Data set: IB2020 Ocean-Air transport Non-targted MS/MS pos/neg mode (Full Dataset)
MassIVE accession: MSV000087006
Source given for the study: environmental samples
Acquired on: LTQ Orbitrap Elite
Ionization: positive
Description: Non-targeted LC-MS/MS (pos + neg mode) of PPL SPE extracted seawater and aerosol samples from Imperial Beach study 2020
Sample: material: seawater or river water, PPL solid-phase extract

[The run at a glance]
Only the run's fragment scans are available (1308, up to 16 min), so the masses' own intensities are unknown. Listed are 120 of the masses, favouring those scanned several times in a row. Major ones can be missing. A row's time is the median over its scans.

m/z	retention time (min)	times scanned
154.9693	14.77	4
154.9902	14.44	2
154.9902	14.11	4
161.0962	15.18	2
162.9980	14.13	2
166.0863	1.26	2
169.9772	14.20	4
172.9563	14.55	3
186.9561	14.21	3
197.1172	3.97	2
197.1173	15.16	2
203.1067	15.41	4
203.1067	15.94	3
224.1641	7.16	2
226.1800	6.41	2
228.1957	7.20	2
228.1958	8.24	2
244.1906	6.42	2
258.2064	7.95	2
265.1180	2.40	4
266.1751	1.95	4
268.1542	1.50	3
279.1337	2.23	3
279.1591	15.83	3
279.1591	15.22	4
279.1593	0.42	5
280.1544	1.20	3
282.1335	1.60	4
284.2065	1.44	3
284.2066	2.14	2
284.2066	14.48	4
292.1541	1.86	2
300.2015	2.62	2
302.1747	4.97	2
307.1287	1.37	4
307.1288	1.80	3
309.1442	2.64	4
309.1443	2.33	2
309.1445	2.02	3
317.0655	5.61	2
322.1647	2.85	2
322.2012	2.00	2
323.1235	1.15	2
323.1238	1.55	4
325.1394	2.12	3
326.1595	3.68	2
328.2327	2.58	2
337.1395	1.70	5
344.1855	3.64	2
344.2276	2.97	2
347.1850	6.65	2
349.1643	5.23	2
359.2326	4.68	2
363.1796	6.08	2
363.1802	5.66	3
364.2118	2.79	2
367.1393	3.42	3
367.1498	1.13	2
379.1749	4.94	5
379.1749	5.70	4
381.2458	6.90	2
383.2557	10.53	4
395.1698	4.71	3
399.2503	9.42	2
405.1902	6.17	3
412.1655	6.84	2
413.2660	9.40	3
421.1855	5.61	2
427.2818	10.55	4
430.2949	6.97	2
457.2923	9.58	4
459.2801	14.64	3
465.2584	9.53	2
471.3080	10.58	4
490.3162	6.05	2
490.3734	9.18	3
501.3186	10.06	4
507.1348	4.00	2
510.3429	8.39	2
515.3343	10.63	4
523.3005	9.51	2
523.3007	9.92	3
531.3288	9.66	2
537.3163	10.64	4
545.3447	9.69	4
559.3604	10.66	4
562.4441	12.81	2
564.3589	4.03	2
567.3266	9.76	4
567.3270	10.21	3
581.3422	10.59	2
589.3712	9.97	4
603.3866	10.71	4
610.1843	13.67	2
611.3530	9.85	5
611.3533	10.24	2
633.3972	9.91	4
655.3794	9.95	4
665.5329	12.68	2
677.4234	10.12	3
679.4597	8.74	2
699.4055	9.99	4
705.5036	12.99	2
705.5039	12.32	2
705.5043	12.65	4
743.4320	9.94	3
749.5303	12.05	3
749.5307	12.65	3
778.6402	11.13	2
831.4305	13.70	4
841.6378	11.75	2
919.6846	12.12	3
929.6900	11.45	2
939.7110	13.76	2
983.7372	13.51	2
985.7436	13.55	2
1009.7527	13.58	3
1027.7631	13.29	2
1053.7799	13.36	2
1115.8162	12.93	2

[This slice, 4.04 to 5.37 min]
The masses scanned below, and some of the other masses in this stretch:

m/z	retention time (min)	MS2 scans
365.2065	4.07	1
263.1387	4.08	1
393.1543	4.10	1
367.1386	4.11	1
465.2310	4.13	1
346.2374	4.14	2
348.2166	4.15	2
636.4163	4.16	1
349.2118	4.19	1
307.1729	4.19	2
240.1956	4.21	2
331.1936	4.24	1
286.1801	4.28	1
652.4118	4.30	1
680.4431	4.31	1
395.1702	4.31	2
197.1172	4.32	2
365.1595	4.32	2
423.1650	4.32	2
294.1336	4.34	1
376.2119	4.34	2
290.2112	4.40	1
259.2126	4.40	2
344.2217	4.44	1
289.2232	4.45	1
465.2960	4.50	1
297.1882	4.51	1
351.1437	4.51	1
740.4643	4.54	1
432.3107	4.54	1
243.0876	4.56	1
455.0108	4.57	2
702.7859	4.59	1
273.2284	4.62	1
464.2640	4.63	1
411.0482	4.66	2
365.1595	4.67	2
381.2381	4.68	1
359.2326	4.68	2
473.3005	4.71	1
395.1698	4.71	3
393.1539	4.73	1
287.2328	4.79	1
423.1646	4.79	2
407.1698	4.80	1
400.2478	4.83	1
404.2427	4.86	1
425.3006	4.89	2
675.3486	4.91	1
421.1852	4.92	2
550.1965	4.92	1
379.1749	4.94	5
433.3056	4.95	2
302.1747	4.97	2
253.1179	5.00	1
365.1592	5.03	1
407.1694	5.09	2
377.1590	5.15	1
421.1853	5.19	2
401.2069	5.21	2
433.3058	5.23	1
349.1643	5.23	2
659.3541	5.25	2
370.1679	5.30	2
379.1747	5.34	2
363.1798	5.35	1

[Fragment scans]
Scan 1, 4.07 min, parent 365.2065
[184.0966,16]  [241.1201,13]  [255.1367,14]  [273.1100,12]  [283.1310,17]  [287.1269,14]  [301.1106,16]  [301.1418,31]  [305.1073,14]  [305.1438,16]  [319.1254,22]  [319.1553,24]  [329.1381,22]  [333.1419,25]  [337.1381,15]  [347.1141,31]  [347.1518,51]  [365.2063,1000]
Tentative composition C19H29N2O5+. Another ion of the same compound would help confirm this.

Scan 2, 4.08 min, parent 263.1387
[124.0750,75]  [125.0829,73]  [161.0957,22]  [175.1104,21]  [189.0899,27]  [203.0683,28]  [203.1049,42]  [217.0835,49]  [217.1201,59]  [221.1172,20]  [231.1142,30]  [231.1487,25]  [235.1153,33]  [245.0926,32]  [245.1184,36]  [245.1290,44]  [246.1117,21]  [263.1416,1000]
Losses from the precursor: NH3 to 246.1117. By mass alone: 124.0750 C7H10NO+.

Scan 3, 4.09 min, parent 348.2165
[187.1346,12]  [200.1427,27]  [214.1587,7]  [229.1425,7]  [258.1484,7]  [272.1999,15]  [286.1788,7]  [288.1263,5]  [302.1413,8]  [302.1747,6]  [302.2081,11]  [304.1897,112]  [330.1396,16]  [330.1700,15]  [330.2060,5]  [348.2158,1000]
Ion C20H30NO4+, likely [M+H]+ of C20H29NO4; structure open. Confidence 0.74.
Fragment ions: m/z 187.1346 C13H17N+•; m/z 200.1427 C14H18N+; m/z 214.1587 C15H20N+; m/z 229.1425 C12H21O4+; m/z 258.1484 C16H20NO2+ loss of C4H10O2; m/z 272.1999 C18H26NO+ loss of C2H4O3; m/z 286.1788 C18H24NO2+ loss of C2H6O2; m/z 302.1747 C18H24NO3+ loss of C2H6O; m/z 304.1897 C18H26NO3+ loss of C2H4O; m/z 330.2060 C20H28NO3+ loss of H2O; m/z 348.2158 precursor

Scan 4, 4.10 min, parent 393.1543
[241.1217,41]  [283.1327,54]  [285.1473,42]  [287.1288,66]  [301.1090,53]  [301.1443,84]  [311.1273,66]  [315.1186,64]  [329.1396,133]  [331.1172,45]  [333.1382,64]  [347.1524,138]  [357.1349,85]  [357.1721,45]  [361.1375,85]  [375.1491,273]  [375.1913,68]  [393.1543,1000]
Tentative composition C20H25O8+. Another ion of the same compound would help confirm this.

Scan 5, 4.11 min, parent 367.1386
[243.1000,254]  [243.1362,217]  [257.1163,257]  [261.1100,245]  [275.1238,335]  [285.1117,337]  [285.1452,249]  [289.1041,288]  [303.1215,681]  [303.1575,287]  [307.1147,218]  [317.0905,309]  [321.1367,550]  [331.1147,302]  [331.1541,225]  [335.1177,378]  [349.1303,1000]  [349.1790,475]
Losses from the precursor: CH2O2 + H2O to 303.1215.

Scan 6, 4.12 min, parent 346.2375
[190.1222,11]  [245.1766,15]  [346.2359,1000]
Composition C21H32NO3+; not identified further. Confidence 0.98.
Fragment ions: m/z 190.1222 C12H16NO+; m/z 245.1766 C16H23NO+•; m/z 346.2359 precursor

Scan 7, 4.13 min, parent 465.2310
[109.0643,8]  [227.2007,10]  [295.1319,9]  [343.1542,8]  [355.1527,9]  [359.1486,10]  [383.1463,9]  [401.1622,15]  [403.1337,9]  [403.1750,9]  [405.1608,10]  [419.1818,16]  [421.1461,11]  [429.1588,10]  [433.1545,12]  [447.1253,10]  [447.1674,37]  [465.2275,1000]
Composition C19H38NaO11+; not identified further. Another ion of the same compound would help confirm this.

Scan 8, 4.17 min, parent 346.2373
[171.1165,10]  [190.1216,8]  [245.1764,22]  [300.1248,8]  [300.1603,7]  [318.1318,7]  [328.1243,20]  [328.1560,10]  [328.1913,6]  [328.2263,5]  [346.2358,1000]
Composition C21H32NO3+; not identified further.

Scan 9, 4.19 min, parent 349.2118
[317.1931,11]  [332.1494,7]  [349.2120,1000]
Composition C19H29N2O4+; not identified further. A better scan would help confirm this.

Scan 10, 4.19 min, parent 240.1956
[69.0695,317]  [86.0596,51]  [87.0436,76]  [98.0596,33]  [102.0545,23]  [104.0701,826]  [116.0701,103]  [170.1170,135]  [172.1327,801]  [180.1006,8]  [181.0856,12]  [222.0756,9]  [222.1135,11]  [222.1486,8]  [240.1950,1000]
Ion C14H26NO2+, likely [M+H]+ of C14H25NO2; structure open. Confidence 0.85.
Candidates for C14H25NO2 [M+H]+, with the chance of each: CC(C)=CCN(CC=C(C)C)CCCC(=O)O (in silico) 0.11; other 0.89
Fragment ions: m/z 69.0695 C5H9+; m/z 86.0596 C4H8NO+; m/z 87.0436 C4H7O2+; m/z 98.0596 C5H8NO+; m/z 104.0701 C4H10NO2+; m/z 116.0701 C5H10NO2+; m/z 170.1170 C9H16NO2+ loss of C5H10; m/z 172.1327 C9H18NO2+ loss of C5H8; m/z 240.1950 precursor

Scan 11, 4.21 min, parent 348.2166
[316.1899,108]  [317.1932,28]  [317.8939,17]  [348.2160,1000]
Tentative composition C20H30NO4+. Confidence 0.74.
Fragment ions: m/z 316.1899 C19H26NO3+ loss of CH4O; m/z 348.2160 precursor

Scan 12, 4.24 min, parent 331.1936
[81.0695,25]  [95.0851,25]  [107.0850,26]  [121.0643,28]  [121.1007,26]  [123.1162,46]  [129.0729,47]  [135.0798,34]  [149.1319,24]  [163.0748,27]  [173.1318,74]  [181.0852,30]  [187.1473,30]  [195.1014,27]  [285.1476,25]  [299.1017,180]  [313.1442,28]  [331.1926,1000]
By mass alone: 173.1318 C13H17+, 149.1319 C11H17+, 123.1162 C9H15+, 121.1007 C9H13+, 121.0643 C8H9O+, 107.0850 C8H11+, 95.0851 C7H11+, 81.0695 C6H9+.

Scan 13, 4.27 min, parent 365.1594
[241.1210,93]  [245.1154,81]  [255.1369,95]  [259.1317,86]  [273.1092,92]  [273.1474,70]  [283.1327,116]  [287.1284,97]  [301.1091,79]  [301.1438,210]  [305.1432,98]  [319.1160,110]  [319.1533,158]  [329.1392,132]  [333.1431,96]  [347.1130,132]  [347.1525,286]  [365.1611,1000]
Composition C19H25O7+; not identified further. A better scan would help confirm this.

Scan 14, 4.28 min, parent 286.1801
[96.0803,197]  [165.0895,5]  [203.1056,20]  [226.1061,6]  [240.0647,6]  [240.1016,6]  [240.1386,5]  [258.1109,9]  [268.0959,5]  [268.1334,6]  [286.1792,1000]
Tentative composition C18H24NO2+. Confidence 0.73.
Fragment ions: m/z 96.0803 C6H10N+; m/z 203.1056 C13H15O2+ loss of C5H9N; m/z 286.1792 precursor

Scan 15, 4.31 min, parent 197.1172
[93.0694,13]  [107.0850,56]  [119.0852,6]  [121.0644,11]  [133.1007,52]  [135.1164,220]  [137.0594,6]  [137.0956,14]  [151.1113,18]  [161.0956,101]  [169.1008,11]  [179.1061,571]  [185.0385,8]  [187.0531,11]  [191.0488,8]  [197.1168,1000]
Loliolide, C11H16O3, [M+H]+, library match (level 2). SMILES CC1(C)CC(O)CC2(C)OC(=O)C=C12.
Fragment ions: m/z 93.0694 C7H9+; m/z 107.0850 C8H11+ loss of C3H6O3; m/z 119.0852 C9H11+ loss of C2H6O3; m/z 121.0644 C8H9O+ loss of C3H8O2; m/z 133.1007 C10H13+ loss of CH2O2 + H2O; m/z 135.1164 C10H15+ loss of CH2O3; m/z 137.0594 C8H9O2+ loss of C3H8O; m/z 137.0956 C9H13O+ loss of C2H4O2; m/z 151.1113 C10H15O+ loss of CH2O2; m/z 161.0956 C11H13O+ loss of 2 H2O; m/z 179.1061 C11H15O2+ loss of H2O; m/z 197.1168 precursor

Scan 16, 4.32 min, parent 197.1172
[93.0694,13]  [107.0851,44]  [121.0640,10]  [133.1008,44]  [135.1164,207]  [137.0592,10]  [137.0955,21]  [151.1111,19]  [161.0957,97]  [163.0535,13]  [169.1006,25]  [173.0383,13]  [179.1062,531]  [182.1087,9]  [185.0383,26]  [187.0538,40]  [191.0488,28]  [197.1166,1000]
Neutral formula C11H16O3 ([M+H]+); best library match Loliolide, SMILES CC1(C)CC(O)CC2(C)OC(=O)C=C12.
Fragment ions: m/z 93.0694 C7H9+; m/z 107.0851 C8H11+ loss of C3H6O3; m/z 121.0640 C8H9O+ loss of C3H8O2; m/z 133.1008 C10H13+ loss of CH2O2 + H2O; m/z 135.1164 C10H15+ loss of CH2O3; m/z 137.0592 C8H9O2+ loss of C3H8O; m/z 137.0955 C9H13O+ loss of C2H4O2; m/z 151.1111 C10H15O+ loss of CH2O2; m/z 161.0957 C11H13O+ loss of 2 H2O; m/z 179.1062 C11H15O2+ loss of H2O; m/z 197.1166 precursor

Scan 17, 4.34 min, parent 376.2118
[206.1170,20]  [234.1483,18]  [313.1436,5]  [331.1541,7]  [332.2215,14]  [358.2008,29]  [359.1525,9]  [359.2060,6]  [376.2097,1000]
Ion C21H30NO5+, likely [M+H]+ of C21H29NO5; structure open. Confidence 0.77.
Candidates for C21H29NO5 [M+H]+, with the chance of each: CCC1C2C(CCCN3C(C4CCC(=O)O4)CCC23)OC12C=C(C)C(=O)O2 0.46; other 0.54
Fragment ions: m/z 206.1170 C12H16NO2+; m/z 234.1483 C14H20NO2+; m/z 332.2215 C20H30NO3+ loss of CO2; m/z 358.2008 C21H28NO4+ loss of H2O; m/z 376.2097 precursor

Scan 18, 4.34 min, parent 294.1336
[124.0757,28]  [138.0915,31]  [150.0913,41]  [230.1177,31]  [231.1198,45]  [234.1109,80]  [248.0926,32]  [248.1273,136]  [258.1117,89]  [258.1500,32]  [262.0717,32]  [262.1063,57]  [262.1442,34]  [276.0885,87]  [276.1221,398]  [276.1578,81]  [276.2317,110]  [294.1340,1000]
Ranked ion formulas (unconfirmed): C15H20NO5+ 0.96. If right, neutral C15H19NO5, [M+H]+. Under C15H20NO5+: assigned product ions: 276.1221 C15H18NO4+, 262.1063 C14H16NO4+, 258.1117 C15H16NO3+, 248.1273 C14H18NO3+, 234.1109 C13H16NO3+, 150.0913 C9H12NO+, 138.0915 C8H12NO+, 124.0757 C7H10NO+. Losses from the precursor: H2O to 276.1221, 2 H2O to 258.1117, CH2O2 to 248.1273, C2H4O2 to 234.1109.

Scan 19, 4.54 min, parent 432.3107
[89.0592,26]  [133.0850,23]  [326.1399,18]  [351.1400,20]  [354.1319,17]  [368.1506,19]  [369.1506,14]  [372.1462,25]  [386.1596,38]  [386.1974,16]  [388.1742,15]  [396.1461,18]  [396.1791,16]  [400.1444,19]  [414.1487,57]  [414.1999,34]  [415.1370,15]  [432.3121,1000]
By mass alone: 133.0850 C6H13O3+, 89.0592 C4H9O2+. Commonly read as 133.0850 (polyethylene glycol unit), 89.0592 (polyethylene glycol unit), though other structures fit.

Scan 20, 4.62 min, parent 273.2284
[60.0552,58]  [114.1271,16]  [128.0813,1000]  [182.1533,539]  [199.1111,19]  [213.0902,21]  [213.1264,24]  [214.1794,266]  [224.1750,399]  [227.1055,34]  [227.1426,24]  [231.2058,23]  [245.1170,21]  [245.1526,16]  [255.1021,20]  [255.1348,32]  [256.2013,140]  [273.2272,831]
Ion C13H29N4O2+, likely [M+H]+ of C13H28N4O2; structure open. Confidence 0.92.
Candidates for C13H28N4O2 [M+H]+, with the chance of each: 3-carbamimidamido-N-(2-methoxyheptyl)-2-methylpropanamide, CCCCCC(CNC(=O)C(C)CNC(=N)N)OC 0.21; CCCCCC(CNC(=O)C(C)CNC=NN)OC 0.17; other 0.62
Fragment ions: m/z 128.0813 C5H10N3O+; m/z 182.1533 C11H20NO+ loss of C2H9N3O; m/z 214.1794 C12H24NO2+ loss of CH5N3; m/z 224.1750 C12H22N3O+; m/z 256.2013 C13H26N3O2+ loss of NH3; m/z 273.2272 precursor

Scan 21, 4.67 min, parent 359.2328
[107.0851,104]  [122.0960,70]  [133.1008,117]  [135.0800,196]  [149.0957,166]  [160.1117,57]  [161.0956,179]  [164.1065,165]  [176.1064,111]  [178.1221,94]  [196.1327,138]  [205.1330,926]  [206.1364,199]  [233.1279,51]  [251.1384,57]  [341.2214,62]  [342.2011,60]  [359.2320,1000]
Composition C21H31N2O3+; not identified further. Confidence 0.93.
Fragment ions: m/z 107.0851 C8H11+; m/z 122.0960 C8H12N+; m/z 133.1008 C10H13+; m/z 135.0800 C9H11O+; m/z 149.0957 C10H13O+; m/z 160.1117 C11H14N+; m/z 161.0956 C11H13O+; m/z 164.1065 C10H14NO+; m/z 176.1064 C11H14NO+; m/z 178.1221 C11H16NO+; m/z 196.1327 C11H18NO2+; m/z 205.1330 C12H17N2O+; m/z 233.1279 C13H17N2O2+; m/z 251.1384 C13H19N2O3+; m/z 341.2214 C21H29N2O2+ loss of H2O; m/z 359.2320 precursor

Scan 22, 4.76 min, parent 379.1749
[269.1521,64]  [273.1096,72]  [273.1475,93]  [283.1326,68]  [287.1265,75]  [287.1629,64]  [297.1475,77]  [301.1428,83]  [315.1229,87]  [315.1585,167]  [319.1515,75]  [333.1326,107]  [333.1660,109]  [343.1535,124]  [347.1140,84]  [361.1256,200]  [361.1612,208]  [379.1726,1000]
Ion C20H27O7+, likely [M+H]+ of C20H26O7; structure open. Confidence 0.98.
Fragment ions: m/z 269.1521 C18H21O2+; m/z 273.1096 C16H17O4+; m/z 273.1475 C17H21O3+; m/z 283.1326 C18H19O3+; m/z 287.1265 C17H19O4+ loss of C3H8O3; m/z 287.1629 C18H23O3+ loss of C2H4O4; m/z 297.1475 C19H21O3+; m/z 301.1428 C18H21O4+ loss of C2H6O3; m/z 315.1585 C19H23O4+ loss of CH2O2 + H2O; m/z 319.1515 C18H23O5+ loss of C2H4O2; m/z 333.1326 C18H21O6+ loss of C2H6O; m/z 343.1535 C20H23O5+ loss of 2 H2O; m/z 361.1612 C20H25O6+ loss of H2O; m/z 379.1726 precursor

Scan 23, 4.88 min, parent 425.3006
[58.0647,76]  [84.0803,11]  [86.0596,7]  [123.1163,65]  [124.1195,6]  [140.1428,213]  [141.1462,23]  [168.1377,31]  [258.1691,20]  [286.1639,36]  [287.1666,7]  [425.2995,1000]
Ion C23H41N2O5+, likely [M+H]+ of C23H40N2O5; structure open. Confidence 0.87.
Candidates for C23H40N2O5 [M+H]+, with the chance of each: CC1(C)CC(OC(=O)C(CC=O)C(=O)OC2CC(C)(C)NC(C)(C)C2)CC(C)(C)N1 0.12; CC(=O)C(C(=O)OC1CC(C)(C)NC(C)(C)C1)C(=O)OC1CC(C)(C)NC(C)(C)C1 0.11; CC1(C)CC(OC(=O)CCC(=O)OC2CC(C)(C)N(C=O)C(C)(C)C2)CC(C)(C)N1 (in silico) 0.11; other 0.66
Fragment ions: m/z 58.0647 C3H8N+; m/z 84.0803 C5H10N+; m/z 123.1163 C9H15+; m/z 140.1428 C9H18N+; m/z 168.1377 C10H18NO+; m/z 258.1691 C13H24NO4+; m/z 286.1639 C14H24NO5+; m/z 425.2995 precursor

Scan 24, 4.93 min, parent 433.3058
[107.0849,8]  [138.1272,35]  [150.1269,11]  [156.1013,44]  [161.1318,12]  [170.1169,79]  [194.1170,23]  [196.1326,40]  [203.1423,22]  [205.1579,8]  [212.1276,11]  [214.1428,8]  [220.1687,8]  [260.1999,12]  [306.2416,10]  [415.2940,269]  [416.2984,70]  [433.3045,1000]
Composition C25H41N2O4+; not identified further. Confidence 0.99.
Fragment ions: m/z 138.1272 C9H16N+; m/z 150.1269 C10H16N+; m/z 156.1013 C8H14NO2+; m/z 161.1318 C12H17+; m/z 170.1169 C9H16NO2+; m/z 194.1170 C11H16NO2+; m/z 196.1326 C11H18NO2+; m/z 203.1423 C14H19O+; m/z 260.1999 C17H26NO+; m/z 415.2940 C25H39N2O3+ loss of H2O; m/z 433.3045 precursor

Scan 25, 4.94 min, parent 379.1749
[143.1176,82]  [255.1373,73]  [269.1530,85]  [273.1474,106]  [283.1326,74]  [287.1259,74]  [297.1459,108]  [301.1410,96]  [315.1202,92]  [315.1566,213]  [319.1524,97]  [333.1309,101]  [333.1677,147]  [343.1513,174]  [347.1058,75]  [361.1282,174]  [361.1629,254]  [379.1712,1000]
Ion C20H27O7+, likely [M+H]+ of C20H26O7; structure open. Confidence 0.96.
Fragment ions: m/z 255.1373 C17H19O2+; m/z 269.1530 C18H21O2+; m/z 273.1474 C17H21O3+; m/z 283.1326 C18H19O3+; m/z 287.1259 C17H19O4+ loss of C3H8O3; m/z 297.1459 C19H21O3+; m/z 301.1410 C18H21O4+ loss of C2H6O3; m/z 315.1202 C18H19O5+; m/z 315.1566 C19H23O4+ loss of CH2O2 + H2O; m/z 319.1524 C18H23O5+ loss of C2H4O2; m/z 333.1309 C18H21O6+ loss of C2H6O; m/z 333.1677 C19H25O5+ loss of CH2O2; m/z 343.1513 C20H23O5+ loss of 2 H2O; m/z 361.1629 C20H25O6+ loss of H2O; m/z 379.1712 precursor

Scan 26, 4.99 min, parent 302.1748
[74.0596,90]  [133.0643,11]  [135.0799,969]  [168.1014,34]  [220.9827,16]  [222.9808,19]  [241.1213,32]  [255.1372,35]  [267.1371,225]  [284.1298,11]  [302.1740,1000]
Composition C18H24NO3+; not identified further. Confidence 1.00. Likely class: Benzene and substituted derivatives.
Fragment ions: m/z 74.0596 C3H8NO+; m/z 135.0799 C9H11O+; m/z 267.1371 C18H19O2+ loss of H2O + NH3; m/z 302.1740 precursor

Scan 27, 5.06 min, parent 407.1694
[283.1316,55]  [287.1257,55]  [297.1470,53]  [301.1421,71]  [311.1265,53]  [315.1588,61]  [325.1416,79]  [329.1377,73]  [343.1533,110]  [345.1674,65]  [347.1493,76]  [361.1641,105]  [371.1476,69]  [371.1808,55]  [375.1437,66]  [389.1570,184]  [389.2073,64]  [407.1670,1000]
Ion C21H27O8+, likely [M+H]+ of C21H26O8; structure open. Confidence 0.76.
Fragment ions: m/z 283.1316 C18H19O3+; m/z 287.1257 C17H19O4+; m/z 297.1470 C19H21O3+; m/z 301.1421 C18H21O4+; m/z 311.1265 C19H19O4+; m/z 315.1588 C19H23O4+ loss of C2H4O4; m/z 325.1416 C20H21O4+; m/z 329.1377 C19H21O5+ loss of C2H6O3; m/z 343.1533 C20H23O5+ loss of CH2O2 + H2O; m/z 345.1674 C20H25O5+ loss of CH2O3; m/z 361.1641 C20H25O6+ loss of CH2O2; m/z 371.1476 C21H23O6+ loss of 2 H2O; m/z 389.1570 C21H25O7+ loss of H2O; m/z 407.1670 precursor

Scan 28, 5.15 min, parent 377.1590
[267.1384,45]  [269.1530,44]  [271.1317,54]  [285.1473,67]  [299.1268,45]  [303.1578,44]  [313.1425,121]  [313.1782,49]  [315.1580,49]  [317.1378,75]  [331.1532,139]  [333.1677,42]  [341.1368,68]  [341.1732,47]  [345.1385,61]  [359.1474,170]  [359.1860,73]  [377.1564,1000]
Composition C20H25O7+; not identified further. Confidence 0.99.
Fragment ions: m/z 269.1530 C18H21O2+; m/z 271.1317 C17H19O3+; m/z 285.1473 C18H21O3+ loss of C2H4O4; m/z 299.1268 C18H19O4+ loss of C2H6O3; m/z 303.1578 C18H23O4+ loss of C2H2O3; m/z 313.1425 C19H21O4+ loss of CH2O2 + H2O; m/z 315.1580 C19H23O4+ loss of CH2O3; m/z 317.1378 C18H21O5+ loss of C2H4O2; m/z 331.1532 C19H23O5+ loss of CH2O2; m/z 333.1677 C19H25O5+ loss of CO2; m/z 341.1368 C20H21O5+ loss of 2 H2O; m/z 359.1474 C20H23O6+ loss of H2O; m/z 377.1564 precursor

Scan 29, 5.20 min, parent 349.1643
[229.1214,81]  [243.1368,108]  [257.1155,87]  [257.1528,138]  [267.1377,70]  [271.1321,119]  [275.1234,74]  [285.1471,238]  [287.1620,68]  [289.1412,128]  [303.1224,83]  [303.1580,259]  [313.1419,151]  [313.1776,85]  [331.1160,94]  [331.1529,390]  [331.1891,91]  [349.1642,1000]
Ion C19H25O6+, likely [M+H]+ of C19H24O6; structure open. Confidence 0.95.
Fragment ions: m/z 229.1214 C15H17O2+; m/z 243.1368 C16H19O2+; m/z 257.1155 C16H17O3+ loss of C3H8O3; m/z 257.1528 C17H21O2+ loss of C2H4O4; m/z 267.1377 C18H19O2+; m/z 271.1321 C17H19O3+ loss of C2H6O3; m/z 285.1471 C18H21O3+ loss of CH2O2 + H2O; m/z 287.1620 C18H23O3+ loss of CH2O3; m/z 289.1412 C17H21O4+ loss of C2H4O2; m/z 303.1224 C17H19O5+ loss of C2H6O; m/z 303.1580 C18H23O4+ loss of CH2O2; m/z 313.1419 C19H21O4+ loss of 2 H2O; m/z 331.1529 C19H23O5+ loss of H2O; m/z 349.1642 precursor

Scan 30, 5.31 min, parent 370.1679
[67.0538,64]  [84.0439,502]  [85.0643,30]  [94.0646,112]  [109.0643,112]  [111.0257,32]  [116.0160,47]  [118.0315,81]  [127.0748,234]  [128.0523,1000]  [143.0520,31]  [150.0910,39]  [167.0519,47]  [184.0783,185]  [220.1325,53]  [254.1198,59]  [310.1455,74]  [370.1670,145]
Ion C18H28NO5S+, likely [M+H]+ of C18H27NO5S; structure open. Confidence 0.84.
Fragment ions: m/z 67.0538 C5H7+; m/z 84.0439 C4H6NO+; m/z 94.0646 C6H8N+; m/z 109.0643 C7H9O+; m/z 116.0160 C4H6NOS+; m/z 118.0315 C4H8NOS+; m/z 127.0748 C7H11O2+; m/z 128.0523 C6H10NS+; m/z 167.0519 C9H11OS+; m/z 184.0783 C9H14NOS+; m/z 220.1325 C13H18NO2+; m/z 254.1198 C13H20NO2S+; m/z 310.1455 C16H24NO3S+ loss of C2H4O2; m/z 370.1670 precursor

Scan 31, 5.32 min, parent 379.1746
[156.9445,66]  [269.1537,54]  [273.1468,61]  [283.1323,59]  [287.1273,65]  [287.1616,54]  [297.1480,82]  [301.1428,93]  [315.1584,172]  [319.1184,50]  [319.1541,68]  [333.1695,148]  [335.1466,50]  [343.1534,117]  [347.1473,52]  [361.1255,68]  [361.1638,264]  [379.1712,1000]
Ion C20H27O7+, likely [M+H]+ of C20H26O7; structure open. Confidence 0.96.
Fragment ions: m/z 273.1468 C17H21O3+; m/z 283.1323 C18H19O3+; m/z 287.1273 C17H19O4+ loss of C3H8O3; m/z 287.1616 C18H23O3+ loss of C2H4O4; m/z 297.1480 C19H21O3+; m/z 301.1428 C18H21O4+ loss of C2H6O3; m/z 315.1584 C19H23O4+ loss of CH2O2 + H2O; m/z 333.1695 C19H25O5+ loss of CH2O2; m/z 335.1466 C18H23O6+ loss of C2H4O; m/z 343.1534 C20H23O5+ loss of 2 H2O; m/z 347.1473 C19H23O6+ loss of CH4O; m/z 361.1638 C20H25O6+ loss of H2O; m/z 379.1712 precursor

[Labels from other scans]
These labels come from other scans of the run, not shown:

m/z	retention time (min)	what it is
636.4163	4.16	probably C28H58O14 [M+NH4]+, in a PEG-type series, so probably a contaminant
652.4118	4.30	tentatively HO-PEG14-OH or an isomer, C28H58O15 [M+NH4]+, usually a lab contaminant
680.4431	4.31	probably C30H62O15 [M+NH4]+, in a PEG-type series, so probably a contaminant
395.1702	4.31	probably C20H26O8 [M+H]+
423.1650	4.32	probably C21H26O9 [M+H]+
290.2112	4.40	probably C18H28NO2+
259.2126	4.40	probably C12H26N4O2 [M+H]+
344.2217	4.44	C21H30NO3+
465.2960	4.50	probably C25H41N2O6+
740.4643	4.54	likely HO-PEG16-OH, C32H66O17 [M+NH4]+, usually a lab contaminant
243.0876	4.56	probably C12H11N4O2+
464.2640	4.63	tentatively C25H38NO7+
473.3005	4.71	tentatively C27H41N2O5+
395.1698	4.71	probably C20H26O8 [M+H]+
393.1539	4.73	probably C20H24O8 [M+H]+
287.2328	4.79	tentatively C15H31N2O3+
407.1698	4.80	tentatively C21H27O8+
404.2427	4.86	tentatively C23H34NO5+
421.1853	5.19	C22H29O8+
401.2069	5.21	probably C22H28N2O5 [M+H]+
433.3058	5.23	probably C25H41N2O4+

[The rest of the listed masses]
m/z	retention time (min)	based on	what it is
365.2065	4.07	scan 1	tentatively C19H29N2O5+
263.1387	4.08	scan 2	unknown
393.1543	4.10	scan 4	tentatively C20H25O8+
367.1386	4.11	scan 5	unknown
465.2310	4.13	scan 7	probably C19H38NaO11+
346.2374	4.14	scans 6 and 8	C21H32NO3+
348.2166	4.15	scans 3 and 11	probably C20H29NO4 [M+H]+
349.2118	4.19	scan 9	probably C19H29N2O4+
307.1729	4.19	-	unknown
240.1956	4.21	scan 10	probably C14H25NO2 [M+H]+
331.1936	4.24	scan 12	unknown
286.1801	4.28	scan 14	tentatively C18H24NO2+
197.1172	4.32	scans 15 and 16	putatively Loliolide, C11H16O3 [M+H]+
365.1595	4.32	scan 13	probably C19H25O7+
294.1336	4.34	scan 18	unknown
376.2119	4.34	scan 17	probably C21H29NO5 [M+H]+
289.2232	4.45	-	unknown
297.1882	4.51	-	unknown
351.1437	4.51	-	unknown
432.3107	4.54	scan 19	unknown
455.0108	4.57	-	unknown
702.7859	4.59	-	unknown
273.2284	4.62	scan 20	probably C13H28N4O2 [M+H]+
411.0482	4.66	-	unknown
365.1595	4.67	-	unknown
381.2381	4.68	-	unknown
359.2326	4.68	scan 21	C21H31N2O3+
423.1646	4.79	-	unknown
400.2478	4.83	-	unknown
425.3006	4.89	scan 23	probably C23H40N2O5 [M+H]+
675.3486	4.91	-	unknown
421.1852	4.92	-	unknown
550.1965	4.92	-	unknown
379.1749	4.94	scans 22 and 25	probably C20H26O7 [M+H]+
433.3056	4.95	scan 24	C25H41N2O4+
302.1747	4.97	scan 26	C18H24NO3+
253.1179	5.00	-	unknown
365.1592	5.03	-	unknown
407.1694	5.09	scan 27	probably C21H26O8 [M+H]+
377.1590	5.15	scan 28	C20H25O7+
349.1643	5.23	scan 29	probably C19H24O6 [M+H]+
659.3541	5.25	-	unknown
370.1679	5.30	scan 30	probably C18H27NO5S [M+H]+
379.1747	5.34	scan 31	probably C20H26O7 [M+H]+
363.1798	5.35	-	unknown